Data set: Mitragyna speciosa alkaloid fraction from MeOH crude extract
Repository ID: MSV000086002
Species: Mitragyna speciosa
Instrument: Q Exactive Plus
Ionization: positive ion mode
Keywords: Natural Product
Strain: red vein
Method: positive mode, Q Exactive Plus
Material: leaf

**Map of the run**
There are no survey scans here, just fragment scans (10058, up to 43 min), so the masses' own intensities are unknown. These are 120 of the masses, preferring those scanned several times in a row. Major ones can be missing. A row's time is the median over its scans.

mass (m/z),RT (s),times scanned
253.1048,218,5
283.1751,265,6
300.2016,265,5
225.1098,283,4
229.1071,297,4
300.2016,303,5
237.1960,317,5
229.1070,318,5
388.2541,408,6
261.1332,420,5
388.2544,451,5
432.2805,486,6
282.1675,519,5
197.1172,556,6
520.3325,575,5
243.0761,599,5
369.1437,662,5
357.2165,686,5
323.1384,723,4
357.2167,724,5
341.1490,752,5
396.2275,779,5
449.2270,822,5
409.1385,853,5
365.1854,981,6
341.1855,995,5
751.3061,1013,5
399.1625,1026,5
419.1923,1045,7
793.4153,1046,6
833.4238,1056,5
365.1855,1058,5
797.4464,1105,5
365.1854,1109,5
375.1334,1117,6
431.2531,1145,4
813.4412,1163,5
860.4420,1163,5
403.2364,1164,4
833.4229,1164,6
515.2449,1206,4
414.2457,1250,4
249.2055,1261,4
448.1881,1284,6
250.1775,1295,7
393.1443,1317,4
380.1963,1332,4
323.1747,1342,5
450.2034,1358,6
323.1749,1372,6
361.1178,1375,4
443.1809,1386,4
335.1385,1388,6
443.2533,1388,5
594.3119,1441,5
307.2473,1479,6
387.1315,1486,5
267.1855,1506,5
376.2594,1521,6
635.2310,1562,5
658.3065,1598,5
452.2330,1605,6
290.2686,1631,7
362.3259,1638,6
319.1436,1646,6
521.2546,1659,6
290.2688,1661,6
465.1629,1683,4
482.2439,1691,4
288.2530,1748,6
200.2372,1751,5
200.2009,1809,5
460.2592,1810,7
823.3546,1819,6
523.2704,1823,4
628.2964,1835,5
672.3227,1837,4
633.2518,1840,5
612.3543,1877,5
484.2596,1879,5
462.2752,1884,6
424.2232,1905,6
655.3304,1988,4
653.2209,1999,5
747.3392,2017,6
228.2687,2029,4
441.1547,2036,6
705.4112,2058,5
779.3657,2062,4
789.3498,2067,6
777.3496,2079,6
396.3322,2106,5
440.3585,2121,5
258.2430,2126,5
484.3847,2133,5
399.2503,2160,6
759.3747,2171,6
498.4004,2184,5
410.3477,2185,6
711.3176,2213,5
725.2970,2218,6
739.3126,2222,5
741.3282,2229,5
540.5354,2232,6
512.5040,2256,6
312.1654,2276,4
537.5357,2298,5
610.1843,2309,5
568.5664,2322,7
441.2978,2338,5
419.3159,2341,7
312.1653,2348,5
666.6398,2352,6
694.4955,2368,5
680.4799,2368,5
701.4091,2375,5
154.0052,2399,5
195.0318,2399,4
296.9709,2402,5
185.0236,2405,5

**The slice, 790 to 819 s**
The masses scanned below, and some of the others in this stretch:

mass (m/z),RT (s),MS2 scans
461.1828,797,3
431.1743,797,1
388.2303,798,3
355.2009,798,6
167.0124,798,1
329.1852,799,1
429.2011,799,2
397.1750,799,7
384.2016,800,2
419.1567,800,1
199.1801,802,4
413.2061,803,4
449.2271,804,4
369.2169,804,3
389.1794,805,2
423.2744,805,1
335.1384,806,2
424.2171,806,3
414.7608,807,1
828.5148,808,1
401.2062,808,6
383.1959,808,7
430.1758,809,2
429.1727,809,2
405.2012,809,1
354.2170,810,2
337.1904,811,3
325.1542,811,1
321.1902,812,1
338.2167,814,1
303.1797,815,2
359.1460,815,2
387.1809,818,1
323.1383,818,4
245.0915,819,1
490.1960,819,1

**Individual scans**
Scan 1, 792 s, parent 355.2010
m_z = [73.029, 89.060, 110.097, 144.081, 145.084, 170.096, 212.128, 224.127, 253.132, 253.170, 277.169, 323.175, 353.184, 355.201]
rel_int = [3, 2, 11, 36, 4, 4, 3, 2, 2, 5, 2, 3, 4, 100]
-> Composition C21H27N2O3+; not identified further. (p = 1.00).
Assigned peaks: 73.029 C3H5O2+; 110.097 C7H12N+; 144.081 C10H10N+; 170.096 C12H12N+; 212.128 C11H18NO3+; 224.127 C12H18NO3+; 253.132 C16H17N2O+; 253.170 C17H21N2+; 277.169 C19H21N2+ (loss of C2H6O3); 323.175 C20H23N2O2+ (loss of CH4O); 355.201 C21H27N2O3+ (precursor)

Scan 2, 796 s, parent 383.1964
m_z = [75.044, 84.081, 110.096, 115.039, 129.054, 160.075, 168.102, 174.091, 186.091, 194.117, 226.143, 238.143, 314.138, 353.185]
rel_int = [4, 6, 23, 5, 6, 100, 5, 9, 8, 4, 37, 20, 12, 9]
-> Likely formula C22H26N2O4 ([M+H]+, ion C22H27N2O4+). (p = 0.89).
Assigned peaks: 75.044 C3H7O2+; 84.081 C5H10N+; 110.096 C7H12N+; 115.039 C5H7O3+; 129.054 C6H9O3+; 160.075 C10H10NO+; 168.102 C9H14NO2+; 174.091 C11H12NO+; 186.091 C12H12NO+; 194.117 C11H16NO2+; 226.143 C12H20NO3+; 238.143 C13H20NO3+; 314.138 C18H20NO4+ (loss of C4H7N); 353.185 C21H25N2O3+ (loss of CH2O)

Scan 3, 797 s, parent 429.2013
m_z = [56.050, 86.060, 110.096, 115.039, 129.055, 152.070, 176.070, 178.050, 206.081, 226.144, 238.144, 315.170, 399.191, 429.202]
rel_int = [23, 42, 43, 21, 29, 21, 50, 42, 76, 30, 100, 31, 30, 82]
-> Likely formula C23H28N2O6 ([M+H]+, ion C23H29N2O6+). (p = 0.84).
Assigned peaks: 56.050 C3H6N+; 86.060 C4H8NO+; 110.096 C7H12N+; 115.039 C5H7O3+; 129.055 C6H9O3+; 152.070 C8H10NO2+; 176.070 C10H10NO2+; 178.050 C9H8NO3+; 206.081 C11H12NO3+; 226.144 C12H20NO3+; 238.144 C13H20NO3+; 315.170 C18H23N2O3+; 399.191 C22H27N2O5+ (loss of CH2O); 429.202 C23H29N2O6+ (precursor)

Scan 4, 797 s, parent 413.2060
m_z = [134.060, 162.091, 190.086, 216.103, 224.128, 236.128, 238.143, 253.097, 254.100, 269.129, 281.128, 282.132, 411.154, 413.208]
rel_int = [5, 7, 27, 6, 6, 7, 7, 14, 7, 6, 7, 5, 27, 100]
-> Likely formula C23H28N2O5 ([M+H]+, ion C23H29N2O5+). This scan alone may not settle the call. (p = 0.93).
Assigned peaks: 134.060 C8H8NO+; 162.091 C10H12NO+; 190.086 C11H12NO2+; 216.103 C13H14NO2+; 224.128 C12H18NO3+; 236.128 C13H18NO3+; 238.143 C13H20NO3+; 253.097 C15H13N2O2+; 269.129 C16H17N2O2+; 281.128 C17H17N2O2+; 282.132 C14H20NO5+; 413.208 C23H29N2O5+ (precursor)

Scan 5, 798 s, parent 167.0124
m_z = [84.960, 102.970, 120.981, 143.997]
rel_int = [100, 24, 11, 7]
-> Reads as inorganic or metal-containing ion. (p = 0.80)

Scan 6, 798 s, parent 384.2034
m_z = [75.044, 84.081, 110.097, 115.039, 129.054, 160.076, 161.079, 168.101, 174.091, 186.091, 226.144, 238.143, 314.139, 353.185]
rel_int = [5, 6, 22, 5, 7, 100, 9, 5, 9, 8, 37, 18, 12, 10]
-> By mass alone: 110.097 C7H12N+, 84.081 C5H10N+. Candidate ion formulas, none certain: C19H30NO7+, score 0.15. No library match.

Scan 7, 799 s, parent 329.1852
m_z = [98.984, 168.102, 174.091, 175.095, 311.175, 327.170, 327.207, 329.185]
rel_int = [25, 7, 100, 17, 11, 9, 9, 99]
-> Likely formula C19H24N2O3 ([M+H]+, ion C19H25N2O3+). (p = 0.98).
Assigned peaks: 168.102 C9H14NO2+; 174.091 C11H12NO+; 311.175 C19H23N2O2+ (loss of H2O); 329.185 C19H25N2O3+ (precursor)

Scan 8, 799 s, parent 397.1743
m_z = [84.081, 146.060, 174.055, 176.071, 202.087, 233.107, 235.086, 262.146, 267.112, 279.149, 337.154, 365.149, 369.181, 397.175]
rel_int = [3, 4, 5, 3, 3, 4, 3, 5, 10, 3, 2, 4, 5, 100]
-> Likely formula C22H24N2O5 ([M+H]+, ion C22H25N2O5+). (p = 0.75).
Assigned peaks: 84.081 C5H10N+; 146.060 C9H8NO+; 174.055 C10H8NO2+; 176.071 C10H10NO2+; 202.087 C12H12NO2+; 233.107 C16H13N2+; 235.086 C15H11N2O+; 262.146 C18H18N2+•; 267.112 C16H15N2O2+; 279.149 C18H19N2O+; 337.154 C20H21N2O3+ (loss of C2H4O2); 365.149 C21H21N2O4+ (loss of CH4O); 369.181 C21H25N2O4+ (loss of CO); 397.175 C22H25N2O5+ (precursor)

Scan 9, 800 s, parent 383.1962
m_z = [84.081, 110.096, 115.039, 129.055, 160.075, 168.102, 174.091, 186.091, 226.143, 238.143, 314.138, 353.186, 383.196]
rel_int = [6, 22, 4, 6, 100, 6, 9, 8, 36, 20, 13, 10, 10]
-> Likely formula C22H26N2O4 ([M+H]+, ion C22H27N2O4+). (p = 0.89).
Assigned peaks: 84.081 C5H10N+; 110.096 C7H12N+; 115.039 C5H7O3+; 129.055 C6H9O3+; 160.075 C10H10NO+; 168.102 C9H14NO2+; 174.091 C11H12NO+; 186.091 C12H12NO+; 226.143 C12H20NO3+; 238.143 C13H20NO3+; 314.138 C18H20NO4+ (loss of C4H7N); 353.186 C21H25N2O3+ (loss of CH2O); 383.196 C22H27N2O4+ (precursor)

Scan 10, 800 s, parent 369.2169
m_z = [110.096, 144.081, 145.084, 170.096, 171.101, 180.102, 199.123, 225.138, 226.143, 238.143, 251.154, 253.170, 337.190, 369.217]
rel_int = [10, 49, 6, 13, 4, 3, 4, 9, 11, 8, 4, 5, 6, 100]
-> Putatively Hirsutine (C22H28N2O3, [M+H]+): CCC1CN2CCc3c([nH]c4ccccc34)C2CC1C(=COC)C(=O)OC.
Assigned peaks: 110.096 C7H12N+; 144.081 C10H10N+; 170.096 C12H12N+; 180.102 C10H14NO2+; 199.123 C13H15N2+; 225.138 C15H17N2+; 226.143 C12H20NO3+; 238.143 C13H20NO3+; 251.154 C17H19N2+; 253.170 C17H21N2+ from *C1CC2c3[nH]c4ccccc4c3CCN2CC1CC; 337.190 C21H25N2O2+ (loss of CH4O); 369.217 C22H29N2O3+ (precursor)

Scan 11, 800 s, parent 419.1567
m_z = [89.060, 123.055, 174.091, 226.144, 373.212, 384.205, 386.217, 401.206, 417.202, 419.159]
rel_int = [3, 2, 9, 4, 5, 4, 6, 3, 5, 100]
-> Ion formula probably C22H24N2NaO5+. Another ion of the same compound would help confirm this.

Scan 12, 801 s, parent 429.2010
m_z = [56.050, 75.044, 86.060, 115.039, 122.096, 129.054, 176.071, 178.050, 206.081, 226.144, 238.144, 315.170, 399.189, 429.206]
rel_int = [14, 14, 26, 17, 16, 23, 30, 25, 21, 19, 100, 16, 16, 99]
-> Losses from the precursor: CH2O to 399.189. Candidate ion formulas, none certain: C23H29N2O6+, score 0.79. The first would be C23H28N2O6 as [M+H]+. If C23H29N2O6+: fragment formulas: 399.189 C22H27N2O5+, 315.170 C18H23N2O3+, 238.144 C13H20NO3+, 226.144 C12H20NO3+, 206.081 C11H12NO3+, 178.050 C9H8NO3+, 176.071 C10H10NO2+, 129.054 C6H9O3+, 122.096 C8H12N+, 115.039 C5H7O3+, 86.060 C4H8NO+, 75.044 C3H7O2+, 56.050 C3H6N+. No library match.

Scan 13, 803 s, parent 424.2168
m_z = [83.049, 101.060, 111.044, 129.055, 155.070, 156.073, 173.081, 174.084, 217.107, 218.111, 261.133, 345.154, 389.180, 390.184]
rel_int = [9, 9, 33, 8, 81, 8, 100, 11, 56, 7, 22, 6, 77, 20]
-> Likely formula C18H30O10 ([M+NH4]+, ion C18H34NO10+). (p = 0.98).
Possible structures for C18H30O10 [M+NH4]+ (probability): O=C(O)CCCCC(=O)OCCOCCOCCOC(=O)CCCCC(=O)O 0.16; O=C(CCCCC(=O)OCCOC(=O)CCCCC(=O)OCCO)OCCO 0.05; O=C(O)CCCCC(=O)OCCOCCOC(=O)CCCCC(=O)OCCO (in silico) 0.03; something else 0.76
Assigned peaks: 83.049 C5H7O+; 101.060 C5H9O2+; 111.044 C6H7O2+; 129.055 C6H9O3+; 155.070 C8H11O3+; 173.081 C8H13O4+; 217.107 C10H17O5+; 261.133 C12H21O6+; 345.154 C16H25O8+; 389.180 C18H29O9+ (loss of H2O + NH3)

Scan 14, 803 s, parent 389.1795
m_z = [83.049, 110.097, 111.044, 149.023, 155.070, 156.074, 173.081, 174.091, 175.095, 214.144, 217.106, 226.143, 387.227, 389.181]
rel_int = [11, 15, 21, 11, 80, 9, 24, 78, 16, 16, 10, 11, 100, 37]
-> Elutes with scan 13, and together they fit one molecule, C18H30O10, as [M+NH4]+ there and [M+H-H2O]+ here. The ion is then C18H29O9+.

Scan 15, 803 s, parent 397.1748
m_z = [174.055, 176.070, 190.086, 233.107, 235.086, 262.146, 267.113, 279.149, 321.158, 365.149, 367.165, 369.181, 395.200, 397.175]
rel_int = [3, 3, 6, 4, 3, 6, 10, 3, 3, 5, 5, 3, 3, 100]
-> Likely formula C22H24N2O5 ([M+H]+, ion C22H25N2O5+). (p = 0.77).
Assigned peaks: 174.055 C10H8NO2+; 176.070 C10H10NO2+; 190.086 C11H12NO2+; 233.107 C16H13N2+; 235.086 C15H11N2O+; 262.146 C18H18N2+•; 267.113 C16H15N2O2+; 279.149 C18H19N2O+; 365.149 C21H21N2O4+ (loss of CH4O); 367.165 C21H23N2O4+ (loss of CH2O); 369.181 C21H25N2O4+ (loss of CO); 397.175 C22H25N2O5+ (precursor)

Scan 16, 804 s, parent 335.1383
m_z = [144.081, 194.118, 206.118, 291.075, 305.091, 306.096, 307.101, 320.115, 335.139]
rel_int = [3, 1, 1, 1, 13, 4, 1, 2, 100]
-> [M+H]+ of C20H18N2O3; best candidate, uncertain: CCN(CC)c1ccc2cc(-c3nc4ccccc4o3)c(=O)oc2c1. (p = 0.53).
Possible structures for C20H18N2O3 [M+H]+ (probability): CCN(CC)c1ccc2cc(-c3nc4ccccc4o3)c(=O)oc2c1 0.53; something else 0.47
Assigned peaks: 144.081 C10H10N+; 305.091 C18H13N2O3+ (loss of C2H6); 320.115 C19H16N2O3+•; 335.139 C20H19N2O3+ (precursor)

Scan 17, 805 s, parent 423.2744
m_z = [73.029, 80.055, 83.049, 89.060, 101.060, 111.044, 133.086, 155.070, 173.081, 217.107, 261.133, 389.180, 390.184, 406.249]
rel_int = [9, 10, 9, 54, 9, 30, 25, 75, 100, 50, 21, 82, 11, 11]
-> Likely formula C24H38O6 ([M+H]+, ion C24H39O6+). (p = 0.77).
Assigned peaks: 73.029 C3H5O2+; 83.049 C5H7O+; 101.060 C5H9O2+; 111.044 C6H7O2+; 155.070 C8H11O3+; 173.081 C8H13O4+; 217.107 C10H17O5+; 261.133 C12H21O6+

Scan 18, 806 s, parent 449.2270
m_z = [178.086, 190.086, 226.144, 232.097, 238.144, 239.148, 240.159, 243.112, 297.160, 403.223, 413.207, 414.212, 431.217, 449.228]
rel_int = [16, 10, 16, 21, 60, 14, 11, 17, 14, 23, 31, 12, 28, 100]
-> Likely formula C23H32N2O7 ([M+H]+, ion C23H33N2O7+). (p = 0.97).
Assigned peaks: 178.086 C10H12NO2+; 190.086 C11H12NO2+; 226.144 C12H20NO3+; 232.097 C13H14NO3+; 238.144 C13H20NO3+; 240.159 C13H22NO3+; 243.112 C14H15N2O2+; 297.160 C18H21N2O2+; 403.223 C22H31N2O5+ (loss of CH2O2); 413.207 C23H29N2O5+ (loss of 2 H2O); 431.217 C23H31N2O6+ (loss of H2O); 449.228 C23H33N2O7+ (precursor)

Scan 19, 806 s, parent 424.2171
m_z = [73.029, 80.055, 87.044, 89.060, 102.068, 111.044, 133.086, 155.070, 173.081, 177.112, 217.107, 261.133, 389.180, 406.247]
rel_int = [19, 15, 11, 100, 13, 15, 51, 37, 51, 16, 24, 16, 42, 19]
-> Likely formula C18H30O10 ([M+NH4]+, ion C18H34NO10+). This scan alone may not settle the call. (p = 0.92).
Possible structures for C18H30O10 [M+NH4]+ (probability): O=C(O)CCCCC(=O)OCCOCCOCCOC(=O)CCCCC(=O)O 0.27; O=C(CCCCC(=O)OCCOC(=O)CCCCC(=O)OCCO)OCCO 0.05; O=C(O)CCCCC(=O)OCCOCCOC(=O)CCCCC(=O)OCCO (in silico) 0.03; something else 0.65
Assigned peaks: 73.029 C3H5O2+; 87.044 C4H7O2+; 89.060 C4H9O2+; 111.044 C6H7O2+; 133.086 C6H13O3+; 155.070 C8H11O3+; 173.081 C8H13O4+; 177.112 C8H17O4+; 217.107 C10H17O5+; 261.133 C12H21O6+; 389.180 C18H29O9+ (loss of H2O + NH3)

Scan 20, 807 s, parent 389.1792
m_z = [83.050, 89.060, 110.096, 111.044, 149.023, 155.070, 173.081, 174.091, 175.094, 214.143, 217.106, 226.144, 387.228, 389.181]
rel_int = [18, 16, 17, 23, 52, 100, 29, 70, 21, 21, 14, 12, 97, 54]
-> Appears at about the same time as scan 13, and together they fit one molecule, C18H30O10, as [M+NH4]+ there and [M+H-H2O]+ here. Going by this scan only: By mass alone: 110.096 C7H12N+, 89.060 C4H9O2+, 83.050 C5H7O+. Possible markers: 89.060 (polyethylene glycol unit). No confident formula. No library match.

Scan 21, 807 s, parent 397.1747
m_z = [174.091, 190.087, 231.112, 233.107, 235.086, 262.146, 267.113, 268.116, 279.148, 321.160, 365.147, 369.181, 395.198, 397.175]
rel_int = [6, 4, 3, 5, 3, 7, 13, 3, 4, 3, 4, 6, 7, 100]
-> Likely formula C22H24N2O5 ([M+H]+, ion C22H25N2O5+). (p = 0.78).
Assigned peaks: 174.091 C11H12NO+; 190.087 C11H12NO2+; 231.112 C13H15N2O2+; 233.107 C16H13N2+; 235.086 C15H11N2O+; 262.146 C18H18N2+•; 267.113 C16H15N2O2+; 279.148 C18H19N2O+; 321.160 C20H21N2O2+ (loss of C2H4O3); 369.181 C21H25N2O4+ (loss of CO); 397.175 C22H25N2O5+ (precursor)

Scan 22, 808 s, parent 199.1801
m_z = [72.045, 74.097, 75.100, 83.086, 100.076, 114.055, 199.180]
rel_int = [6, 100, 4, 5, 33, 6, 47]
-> Likely formula C11H22N2O ([M+H]+, ion C11H23N2O+). (p = 0.96). Class: Organic carbonic acids and derivatives.
Possible structures for C11H22N2O [M+H]+ (probability): 3-cyclohexyl-1,1-diethylurea, CCN(CC)C(=O)NC1CCCCC1 0.20; something else 0.80
Assigned peaks: 72.045 C3H6NO+; 74.097 C4H12N+; 83.086 C6H11+; 100.076 C5H10NO+ (loss of C6H13N); 199.180 C11H23N2O+ (precursor)

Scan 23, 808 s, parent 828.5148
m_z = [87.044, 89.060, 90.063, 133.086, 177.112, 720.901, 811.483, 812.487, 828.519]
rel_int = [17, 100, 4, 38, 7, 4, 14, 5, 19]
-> [M+NH4]+ of C36H74O19; best candidate, uncertain: OCCOCCOCCOCCOCCOCCOCCOCCOCCOCCOCCOCCOCCOCCOCCOCCOCCOCCO. (p = 0.68). Class: Organooxygen compounds.
Possible structures for C36H74O19 [M+NH4]+ (probability): OCCOCCOCCOCCOCCOCCOCCOCCOCCOCCOCCOCCOCCOCCOCCOCCOCCOCCO 0.68; something else 0.32
Assigned peaks: 87.044 C4H7O2+; 89.060 C4H9O2+; 133.086 C6H13O3+; 177.112 C8H17O4+; 828.519 C36H78NO19+ (precursor)

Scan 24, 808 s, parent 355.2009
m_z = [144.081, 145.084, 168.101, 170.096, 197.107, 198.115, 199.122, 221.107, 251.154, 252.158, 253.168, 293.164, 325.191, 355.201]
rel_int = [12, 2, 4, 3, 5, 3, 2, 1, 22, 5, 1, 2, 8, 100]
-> Composition C21H27N2O3+; not identified further. (p = 1.00).
Assigned peaks: 144.081 C10H10N+; 168.101 C9H14NO2+; 170.096 C12H12N+; 197.107 C13H13N2+; 198.115 C13H14N2+•; 199.122 C13H15N2+; 221.107 C15H13N2+; 251.154 C17H19N2+; 293.164 C19H21N2O+ (loss of C2H6O2); 325.191 C20H25N2O2+ (loss of CH2O); 355.201 C21H27N2O3+ (precursor)

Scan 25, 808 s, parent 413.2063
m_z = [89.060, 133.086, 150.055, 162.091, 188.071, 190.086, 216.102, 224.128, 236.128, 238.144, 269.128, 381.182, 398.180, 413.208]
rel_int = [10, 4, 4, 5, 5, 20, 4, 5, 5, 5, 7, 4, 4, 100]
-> Likely formula C23H28N2O5 ([M+H]+, ion C23H29N2O5+). (p = 0.97).
Possible structures for C23H28N2O5 [M+H]+ (probability): C=CC1CN2CCC3(Nc4cccc(OC)c4C3=O)C2CC1C(=COC)C(=O)OC (in silico) 0.19; CCC1CN2CCC3C(=Nc4cc5c(cc43)OCO5)C2CC1C(=COC)C(=O)OC 0.05; something else 0.76
Assigned peaks: 150.055 C8H8NO2+; 162.091 C10H12NO+; 188.071 C11H10NO2+; 190.086 C11H12NO2+; 216.102 C13H14NO2+; 224.128 C12H18NO3+; 236.128 C13H18NO3+; 238.144 C13H20NO3+; 269.128 C16H17N2O2+; 381.182 C22H25N2O4+ (loss of CH4O); 413.208 C23H29N2O5+ (precursor)

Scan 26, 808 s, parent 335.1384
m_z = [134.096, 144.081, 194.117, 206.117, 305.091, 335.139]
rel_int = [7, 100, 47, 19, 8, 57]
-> Candidate ion formulas, none certain: C20H19N2O3+, score 0.78. The first would be C20H18N2O3 as [M+H]+. If C20H19N2O3+: peaks explained: 305.091 C18H13N2O3+, 144.081 C10H10N+, 134.096 C9H12N+. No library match.

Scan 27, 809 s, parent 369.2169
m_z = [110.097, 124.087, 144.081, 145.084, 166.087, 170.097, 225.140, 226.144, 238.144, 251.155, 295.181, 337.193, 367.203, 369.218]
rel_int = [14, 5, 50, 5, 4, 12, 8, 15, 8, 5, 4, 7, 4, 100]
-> Level 3: C22H28N2O3 | [M+H]+ | Hirsutine or isomer | CCC1CN2CCc3c([nH]c4ccccc34)C2CC1C(=COC)C(=O)OC.
Assigned peaks: 110.097 C7H12N+; 144.081 C10H10N+; 166.087 C9H12NO2+; 170.097 C12H12N+; 225.140 C15H17N2+; 226.144 C12H20NO3+; 238.144 C13H20NO3+; 251.155 C17H19N2+; 337.193 C21H25N2O2+ (loss of CH4O); 369.218 C22H29N2O3+ (precursor)

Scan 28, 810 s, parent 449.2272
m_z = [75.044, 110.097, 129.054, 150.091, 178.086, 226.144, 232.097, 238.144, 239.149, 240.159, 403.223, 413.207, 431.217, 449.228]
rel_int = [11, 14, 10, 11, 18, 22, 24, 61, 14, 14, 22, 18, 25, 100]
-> Likely formula C23H32N2O7 ([M+H]+, ion C23H33N2O7+). (p = 0.97).
Assigned peaks: 75.044 C3H7O2+; 110.097 C7H12N+; 129.054 C6H9O3+; 150.091 C9H12NO+; 178.086 C10H12NO2+; 226.144 C12H20NO3+; 232.097 C13H14NO3+; 238.144 C13H20NO3+; 240.159 C13H22NO3+; 403.223 C22H31N2O5+ (loss of CH2O2); 413.207 C23H29N2O5+ (loss of 2 H2O); 431.217 C23H31N2O6+ (loss of H2O); 449.228 C23H33N2O7+ (precursor)

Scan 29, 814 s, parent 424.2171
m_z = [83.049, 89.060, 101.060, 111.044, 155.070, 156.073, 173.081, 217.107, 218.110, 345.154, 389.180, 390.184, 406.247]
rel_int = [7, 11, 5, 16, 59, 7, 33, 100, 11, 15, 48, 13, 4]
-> Likely formula C18H30O10 ([M+NH4]+, ion C18H34NO10+). (p = 0.95).
Possible structures for C18H30O10 [M+NH4]+ (probability): O=C(CCCCC(=O)OCCOC(=O)CCCCC(=O)OCCO)OCCO 0.47; O=C(O)CCCCC(=O)OCCOCCOCCOC(=O)CCCCC(=O)O 0.06; something else 0.47
Assigned peaks: 83.049 C5H7O+; 89.060 C4H9O2+; 101.060 C5H9O2+; 111.044 C6H7O2+; 155.070 C8H11O3+; 173.081 C8H13O4+; 217.107 C10H17O5+; 345.154 C16H25O8+; 389.180 C18H29O9+ (loss of H2O + NH3)

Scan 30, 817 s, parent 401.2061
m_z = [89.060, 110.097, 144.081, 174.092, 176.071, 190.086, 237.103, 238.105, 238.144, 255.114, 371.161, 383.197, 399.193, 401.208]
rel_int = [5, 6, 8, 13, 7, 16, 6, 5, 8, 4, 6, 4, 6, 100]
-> Ion formula probably C22H29N2O5+. (p = 0.81).
Assigned peaks: 110.097 C7H12N+; 144.081 C10H10N+; 174.092 C11H12NO+; 176.071 C10H10NO2+; 190.086 C11H12NO2+; 237.103 C15H13N2O+; 238.144 C13H20NO3+; 255.114 C15H15N2O2+; 371.161 C20H23N2O5+ (loss of C2H6); 383.197 C22H27N2O4+ (loss of H2O); 401.208 C22H29N2O5+ (precursor)

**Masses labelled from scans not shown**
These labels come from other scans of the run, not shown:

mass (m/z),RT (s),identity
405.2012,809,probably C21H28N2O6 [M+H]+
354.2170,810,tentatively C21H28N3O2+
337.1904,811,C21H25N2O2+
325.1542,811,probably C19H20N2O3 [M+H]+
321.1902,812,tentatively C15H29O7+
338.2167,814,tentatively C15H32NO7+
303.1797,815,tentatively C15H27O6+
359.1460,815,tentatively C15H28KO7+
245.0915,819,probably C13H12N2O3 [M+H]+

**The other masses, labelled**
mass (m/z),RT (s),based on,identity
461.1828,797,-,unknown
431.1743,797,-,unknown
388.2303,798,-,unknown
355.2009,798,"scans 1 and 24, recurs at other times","C21H27N2O3+ (perhaps background, or a peak's tail)"
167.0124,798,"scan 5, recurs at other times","probably an inorganic or metal-containing ion (perhaps background, or a peak's tail)"
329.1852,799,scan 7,probably C19H24N2O3 [M+H]+
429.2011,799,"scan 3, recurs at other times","probably C23H28N2O6 [M+H]+ (perhaps background, or a peak's tail)"
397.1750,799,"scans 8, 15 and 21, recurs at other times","probably C22H24N2O5 [M+H]+ (perhaps background, or a peak's tail)"
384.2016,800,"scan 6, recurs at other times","unknown (perhaps background, or a peak's tail)"
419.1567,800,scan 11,tentatively C22H24N2NaO5+
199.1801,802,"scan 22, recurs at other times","probably C11H22N2O [M+H]+ (perhaps background, or a peak's tail)"
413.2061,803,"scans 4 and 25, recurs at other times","probably C23H28N2O5 [M+H]+ (perhaps background, or a peak's tail)"
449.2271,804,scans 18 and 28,probably C23H32N2O7 [M+H]+
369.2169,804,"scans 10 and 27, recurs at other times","putatively Hirsutine, C22H28N2O3 [M+H]+ (perhaps background, or a peak's tail)"
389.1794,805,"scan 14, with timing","probably [M+H-H2O]+ of the molecule that gives 424.2171 (C18H30O10), in a PEG-type series, so probably a contaminant"
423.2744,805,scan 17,probably C24H38O6 [M+H]+
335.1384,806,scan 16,"tentatively CCN(CC)c1ccc2cc(-c3nc4ccccc4o3)c(=O)oc2c1, C20H18N2O3 [M+H]+"
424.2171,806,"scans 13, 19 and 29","probably C18H30O10 [M+NH4]+, in a PEG-type series, so probably a contaminant"
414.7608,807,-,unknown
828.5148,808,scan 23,"tentatively OCCOCCOCCOCCOCCOCCOCCOCCOCCOCCOCCOCCOCCOCCOCCOCCOCCOCCO, C36H74O19 [M+NH4]+, usually a lab contaminant"
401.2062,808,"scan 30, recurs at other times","tentatively C22H29N2O5+ (perhaps background, or a peak's tail)"
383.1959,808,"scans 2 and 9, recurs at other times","probably C22H26N2O4 [M+H]+ (perhaps background, or a peak's tail)"
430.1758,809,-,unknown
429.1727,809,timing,"probably [M+Na]+ of the molecule that gives 424.2171 (C18H30O10), in a PEG-type series, so probably a contaminant"
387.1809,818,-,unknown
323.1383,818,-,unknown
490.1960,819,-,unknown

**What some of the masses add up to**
- At 806 s, 3 masses probably come from one molecule, C18H30O10, in a PEG-type series, so probably a contaminant: 424.2171 [M+NH4]+, 429.1727 [M+Na]+ and 389.1794 [M+H-H2O]+.